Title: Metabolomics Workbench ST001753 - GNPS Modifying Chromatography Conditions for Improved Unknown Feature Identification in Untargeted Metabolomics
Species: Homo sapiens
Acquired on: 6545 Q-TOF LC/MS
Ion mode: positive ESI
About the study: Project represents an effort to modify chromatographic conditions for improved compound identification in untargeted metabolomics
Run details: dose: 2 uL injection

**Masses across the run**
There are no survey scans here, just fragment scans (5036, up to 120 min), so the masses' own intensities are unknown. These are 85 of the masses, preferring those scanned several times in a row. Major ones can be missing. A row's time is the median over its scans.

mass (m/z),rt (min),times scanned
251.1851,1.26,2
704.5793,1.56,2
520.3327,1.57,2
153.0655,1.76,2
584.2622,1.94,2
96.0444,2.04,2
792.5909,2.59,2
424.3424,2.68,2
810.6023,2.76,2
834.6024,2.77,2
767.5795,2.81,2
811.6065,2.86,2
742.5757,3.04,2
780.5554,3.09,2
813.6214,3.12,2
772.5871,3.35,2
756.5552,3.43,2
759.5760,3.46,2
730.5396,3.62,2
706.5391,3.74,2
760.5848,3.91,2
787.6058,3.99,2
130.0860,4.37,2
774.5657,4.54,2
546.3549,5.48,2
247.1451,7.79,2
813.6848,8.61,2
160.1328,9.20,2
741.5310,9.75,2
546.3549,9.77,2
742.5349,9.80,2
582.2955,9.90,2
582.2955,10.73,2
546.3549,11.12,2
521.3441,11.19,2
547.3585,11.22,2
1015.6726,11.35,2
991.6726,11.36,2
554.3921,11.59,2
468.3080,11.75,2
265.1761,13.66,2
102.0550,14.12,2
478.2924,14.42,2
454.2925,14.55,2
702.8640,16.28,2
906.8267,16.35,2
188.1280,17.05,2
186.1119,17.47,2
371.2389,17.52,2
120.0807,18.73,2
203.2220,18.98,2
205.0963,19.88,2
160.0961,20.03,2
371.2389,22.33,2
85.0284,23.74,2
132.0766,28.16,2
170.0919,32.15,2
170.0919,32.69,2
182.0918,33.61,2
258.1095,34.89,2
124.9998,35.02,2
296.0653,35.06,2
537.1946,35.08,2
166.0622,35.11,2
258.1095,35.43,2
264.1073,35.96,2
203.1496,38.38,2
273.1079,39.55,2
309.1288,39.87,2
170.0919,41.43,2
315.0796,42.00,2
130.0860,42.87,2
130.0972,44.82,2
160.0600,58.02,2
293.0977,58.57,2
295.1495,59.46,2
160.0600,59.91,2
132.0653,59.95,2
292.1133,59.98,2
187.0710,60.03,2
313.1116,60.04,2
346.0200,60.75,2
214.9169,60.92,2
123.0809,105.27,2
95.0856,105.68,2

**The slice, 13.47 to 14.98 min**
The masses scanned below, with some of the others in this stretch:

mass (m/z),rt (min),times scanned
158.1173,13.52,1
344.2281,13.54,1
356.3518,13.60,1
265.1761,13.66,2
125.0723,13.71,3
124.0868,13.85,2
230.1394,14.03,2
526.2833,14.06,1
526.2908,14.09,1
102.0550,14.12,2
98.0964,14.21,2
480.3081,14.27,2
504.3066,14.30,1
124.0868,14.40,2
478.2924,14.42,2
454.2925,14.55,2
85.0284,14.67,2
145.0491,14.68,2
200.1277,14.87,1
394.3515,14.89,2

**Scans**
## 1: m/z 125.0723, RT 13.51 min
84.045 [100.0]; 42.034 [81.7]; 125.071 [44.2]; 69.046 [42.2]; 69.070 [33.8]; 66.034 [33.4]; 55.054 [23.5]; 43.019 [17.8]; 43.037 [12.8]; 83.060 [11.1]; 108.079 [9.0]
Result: Composition C6H9N2O+; not identified further. (p = 0.91).
Annotated peaks: 125.071 precursor | 84.045 C4H6NO+ loss of C2H3N | 83.060 C4H7N2+ loss of C2H2O | 69.070 C5H9+ loss of CN2O | 66.034 C4H4N+ loss of C2H5NO | 55.054 C4H7+ loss of C2H2N2O | 42.034 C2H4N+ loss of C4H5NO

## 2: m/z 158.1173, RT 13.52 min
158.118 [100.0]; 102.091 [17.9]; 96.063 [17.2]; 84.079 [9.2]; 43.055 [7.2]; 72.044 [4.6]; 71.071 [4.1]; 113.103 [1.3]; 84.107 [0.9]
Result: Likely formula C8H15NO2 ([M+H]+, ion C8H16NO2+).

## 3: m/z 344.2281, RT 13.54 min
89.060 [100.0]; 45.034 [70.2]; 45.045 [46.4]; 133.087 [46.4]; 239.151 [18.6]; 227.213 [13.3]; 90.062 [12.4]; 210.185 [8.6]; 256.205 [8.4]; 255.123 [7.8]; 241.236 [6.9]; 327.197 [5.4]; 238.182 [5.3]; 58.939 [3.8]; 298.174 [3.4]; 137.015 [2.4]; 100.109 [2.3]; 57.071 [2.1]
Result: Tentatively heptaethylene glycol, OCCOCCOCCOCCOCCOCCOCCO (C14H30O8, [M+NH4]+). This scan alone may not settle the call. (p = 0.54).
Annotated peaks: 239.151 C13H21NO3+• | 210.185 C13H24NO+ | 133.087 C6H13O3+ | 89.060 C4H9O2+ | 45.034 C2H5O+
Candidates for C14H30O8 [M+NH4]+, with the chance of each: heptaethylene glycol, OCCOCCOCCOCCOCCOCCOCCO (0.54) | none of these (0.46)

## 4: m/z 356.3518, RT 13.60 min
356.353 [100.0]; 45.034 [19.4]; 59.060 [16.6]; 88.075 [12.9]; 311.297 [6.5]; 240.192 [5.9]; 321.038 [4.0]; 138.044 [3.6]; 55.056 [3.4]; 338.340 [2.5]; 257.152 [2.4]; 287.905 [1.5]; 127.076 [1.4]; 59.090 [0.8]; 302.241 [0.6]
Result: Composition C22H46NO2+; not identified further.

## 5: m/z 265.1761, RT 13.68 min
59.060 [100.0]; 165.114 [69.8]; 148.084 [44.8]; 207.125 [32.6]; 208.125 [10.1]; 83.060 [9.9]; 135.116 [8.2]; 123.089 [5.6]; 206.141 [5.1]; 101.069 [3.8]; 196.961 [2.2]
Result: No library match. Tentative formulas, best first: C11H25N2O5+, score 0.11. Low-mass fragments fit 59.060 C2H7N2+.

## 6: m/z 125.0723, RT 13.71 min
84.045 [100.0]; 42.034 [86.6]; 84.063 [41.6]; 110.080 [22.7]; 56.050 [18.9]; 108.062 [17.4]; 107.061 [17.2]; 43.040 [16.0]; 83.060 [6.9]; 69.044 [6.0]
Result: Composition C6H9N2O+; not identified further. (p = 0.91).
Annotated peaks: 107.061 C6H7N2+ loss of H2O | 84.045 C4H6NO+ loss of C2H3N | 83.060 C4H7N2+ loss of C2H2O | 69.044 C3H5N2+ loss of C3H4O | 56.050 C3H6N+ loss of C3H3NO | 42.034 C2H4N+ loss of C4H5NO

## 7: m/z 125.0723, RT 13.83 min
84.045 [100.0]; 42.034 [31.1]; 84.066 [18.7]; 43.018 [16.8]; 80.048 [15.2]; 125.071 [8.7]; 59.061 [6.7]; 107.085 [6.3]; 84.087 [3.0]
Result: Composition C6H9N2O+; not identified further. (p = 0.91).
Annotated peaks: 125.071 precursor | 84.045 C4H6NO+ loss of C2H3N | 80.048 C5H6N+ loss of CH3NO | 59.061 C2H7N2+ loss of C4H2O | 43.018 C2H3O+ loss of C4H6N2 | 42.034 C2H4N+ loss of C4H5NO

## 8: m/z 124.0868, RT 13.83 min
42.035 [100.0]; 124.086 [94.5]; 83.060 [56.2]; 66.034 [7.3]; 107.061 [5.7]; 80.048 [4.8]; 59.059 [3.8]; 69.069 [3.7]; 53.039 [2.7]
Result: Composition C6H10N3+; not identified further. (p = 1.00).
Annotated peaks: 124.086 precursor | 107.061 C6H7N2+ loss of NH3 | 83.060 C4H7N2+ loss of C2H3N | 66.034 C4H4N+ loss of C2H6N2 | 42.035 C2H4N+ loss of C4H6N2

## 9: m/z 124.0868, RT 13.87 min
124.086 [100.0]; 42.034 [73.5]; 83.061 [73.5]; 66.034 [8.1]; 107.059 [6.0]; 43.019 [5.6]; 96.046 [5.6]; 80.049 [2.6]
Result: Composition C6H10N3+; not identified further. (p = 1.00).
Annotated peaks: 124.086 precursor | 83.061 C4H7N2+ loss of C2H3N | 66.034 C4H4N+ loss of C2H6N2 | 42.034 C2H4N+ loss of C4H6N2

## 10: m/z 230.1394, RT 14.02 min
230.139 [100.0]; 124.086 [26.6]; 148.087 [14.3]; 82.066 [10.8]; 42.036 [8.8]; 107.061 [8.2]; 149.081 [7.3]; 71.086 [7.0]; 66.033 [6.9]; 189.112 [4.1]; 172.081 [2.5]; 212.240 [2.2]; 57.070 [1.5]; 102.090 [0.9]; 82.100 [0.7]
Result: Composition C12H16N5+; not identified further. (p = 0.94).
Annotated peaks: 230.139 precursor | 149.081 C7H9N4+ loss of C5H7N | 148.087 C8H10N3+ loss of C4H6N2 | 124.086 C6H10N3+ loss of C6H6N2 | 107.061 C6H7N2+ loss of C6H9N3 | 71.086 C5H11+ loss of C7H5N5 | 66.033 C4H4N+ loss of C8H12N4 | 57.070 C4H9+ loss of C8H7N5

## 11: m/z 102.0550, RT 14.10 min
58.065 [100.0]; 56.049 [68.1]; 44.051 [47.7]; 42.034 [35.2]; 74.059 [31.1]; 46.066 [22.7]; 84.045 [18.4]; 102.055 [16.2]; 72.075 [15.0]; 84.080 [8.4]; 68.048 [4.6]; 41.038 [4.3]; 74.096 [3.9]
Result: Likely formula C4H7NO2 ([M+H]+, ion C4H8NO2+). (p = 0.91).
Annotated peaks: 102.055 precursor | 84.045 C4H6NO+ loss of H2O | 74.059 C3H8NO+ loss of CO | 58.065 C3H8N+ loss of CO2 | 56.049 C3H6N+ loss of CH2O2 | 46.066 C2H8N+ loss of C2O2 | 42.034 C2H4N+ loss of C2H4O2 | 41.038 C3H5+ loss of CH3NO2
Candidates for C4H7NO2 [M+H]+, with the chance of each: 3-(dimethylamino)oxiran-2-one, CN(C)C1OC1=O (0.10) | 1-methylaziridine-2-carboxylic acid, CN1CC1C(=O)O (0.07) | none of these (0.83)

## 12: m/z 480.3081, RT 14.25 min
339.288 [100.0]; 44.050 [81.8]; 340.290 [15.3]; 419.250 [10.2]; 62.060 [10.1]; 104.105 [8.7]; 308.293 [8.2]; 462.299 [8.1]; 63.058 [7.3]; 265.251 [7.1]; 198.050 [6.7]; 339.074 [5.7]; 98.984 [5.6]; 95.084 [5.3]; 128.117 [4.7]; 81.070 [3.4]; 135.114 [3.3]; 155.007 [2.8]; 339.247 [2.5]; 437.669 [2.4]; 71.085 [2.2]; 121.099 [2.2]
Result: lysophosphatidylethanolamine; LPE 18:1; C23H46NO7P; [M+H]+.
Annotated peaks: 462.299 C23H45NO6P+ loss of H2O | 339.288 C21H39O3+ loss of C2H8NO4P | 308.293 C20H38NO+ loss of C3H9O6P | 265.251 C18H33O+ | 98.984 H4O4P+ | 95.084 C7H11+ | 62.060 C2H8NO+ | 44.050 C2H6N+

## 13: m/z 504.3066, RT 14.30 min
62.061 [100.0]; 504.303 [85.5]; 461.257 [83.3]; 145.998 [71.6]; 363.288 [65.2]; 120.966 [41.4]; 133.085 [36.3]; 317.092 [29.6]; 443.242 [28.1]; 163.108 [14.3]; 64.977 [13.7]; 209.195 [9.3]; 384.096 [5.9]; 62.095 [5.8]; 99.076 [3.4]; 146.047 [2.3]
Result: A weak lead: LPE 18:0, C23H48NO7P, [M+Na]+. This scan alone may not settle the call. (p = 0.50).
Annotated peaks: 504.303 precursor | 363.288 C21H40NaO3+ loss of C2H8NO4P | 163.108 C9H16NaO+ | 145.998 C2H6NNaO3P+ | 133.085 C6H13O3+ | 62.061 C2H8NO+

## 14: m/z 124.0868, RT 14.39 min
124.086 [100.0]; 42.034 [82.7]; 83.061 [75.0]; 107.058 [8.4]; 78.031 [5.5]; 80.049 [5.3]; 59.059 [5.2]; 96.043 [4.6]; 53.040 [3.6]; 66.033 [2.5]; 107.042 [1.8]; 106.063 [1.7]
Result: Composition C6H10N3+; not identified further. (p = 1.00).
Annotated peaks: 124.086 precursor | 83.061 C4H7N2+ loss of C2H3N | 80.049 C5H6N+ loss of CH4N2 | 59.059 C2H7N2+ loss of C4H3N | 42.034 C2H4N+ loss of C4H6N2

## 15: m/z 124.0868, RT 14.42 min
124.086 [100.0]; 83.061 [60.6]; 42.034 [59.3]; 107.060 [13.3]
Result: Composition C6H10N3+; not identified further. (p = 1.00).
Annotated peaks: 124.086 precursor | 107.060 C6H7N2+ loss of NH3 | 83.061 C4H7N2+ loss of C2H3N | 42.034 C2H4N+ loss of C4H6N2

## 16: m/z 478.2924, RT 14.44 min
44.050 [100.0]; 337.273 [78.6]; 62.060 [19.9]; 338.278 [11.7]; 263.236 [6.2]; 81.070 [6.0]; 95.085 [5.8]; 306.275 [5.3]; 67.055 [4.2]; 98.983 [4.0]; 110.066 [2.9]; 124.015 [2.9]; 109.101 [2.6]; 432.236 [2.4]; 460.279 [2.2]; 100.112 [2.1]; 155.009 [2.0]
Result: LPE 18:2, C23H44NO7P, [M+H]+; lysophosphatidylethanolamine by its class-specific fragments.
Annotated peaks: 337.273 C21H37O3+ loss of C2H8NO4P | 263.236 C18H31O+ | 98.983 H4O4P+ | 95.085 C7H11+ | 81.070 C6H9+ | 67.055 C5H7+ | 62.060 C2H8NO+ | 44.050 C2H6N+

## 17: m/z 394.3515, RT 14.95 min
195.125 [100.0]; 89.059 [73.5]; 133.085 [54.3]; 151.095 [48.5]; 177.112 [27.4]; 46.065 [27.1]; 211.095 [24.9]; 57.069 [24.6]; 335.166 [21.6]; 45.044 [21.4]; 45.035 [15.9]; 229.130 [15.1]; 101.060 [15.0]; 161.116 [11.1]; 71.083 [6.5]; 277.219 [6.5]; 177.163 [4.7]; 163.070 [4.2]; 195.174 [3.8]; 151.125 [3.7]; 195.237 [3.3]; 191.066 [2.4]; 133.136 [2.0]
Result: Composition C21H48NO5+; not identified further.

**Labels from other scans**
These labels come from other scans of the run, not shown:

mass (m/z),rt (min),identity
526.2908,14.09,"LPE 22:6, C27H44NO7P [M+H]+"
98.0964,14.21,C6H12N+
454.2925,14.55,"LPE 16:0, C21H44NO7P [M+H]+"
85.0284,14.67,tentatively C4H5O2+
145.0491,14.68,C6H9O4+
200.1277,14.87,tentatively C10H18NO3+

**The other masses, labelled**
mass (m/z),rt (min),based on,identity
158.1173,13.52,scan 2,probably C8H15NO2 [M+H]+
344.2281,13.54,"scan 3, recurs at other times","tentatively heptaethylene glycol, C14H30O8 [M+NH4]+, usually a lab contaminant (perhaps background, or a peak's tail)"
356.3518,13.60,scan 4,probably C22H46NO2+
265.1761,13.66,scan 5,unknown
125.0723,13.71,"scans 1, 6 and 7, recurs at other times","C6H9N2O+ (perhaps background, or a peak's tail)"
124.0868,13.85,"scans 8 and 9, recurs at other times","C6H10N3+ (perhaps background, or a peak's tail)"
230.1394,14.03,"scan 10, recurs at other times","C12H16N5+ (perhaps background, or a peak's tail)"
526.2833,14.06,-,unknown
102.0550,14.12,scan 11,probably C4H7NO2 [M+H]+
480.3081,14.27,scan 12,"LPE 18:1, C23H46NO7P [M+H]+"
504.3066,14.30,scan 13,"tentatively LPE 18:0, C23H48NO7P [M+Na]+"
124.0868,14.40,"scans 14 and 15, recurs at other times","C6H10N3+ (perhaps background, or a peak's tail)"
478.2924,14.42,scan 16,"LPE 18:2, C23H44NO7P [M+H]+"
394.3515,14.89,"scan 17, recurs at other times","probably C21H48NO5+ (perhaps background, or a peak's tail)"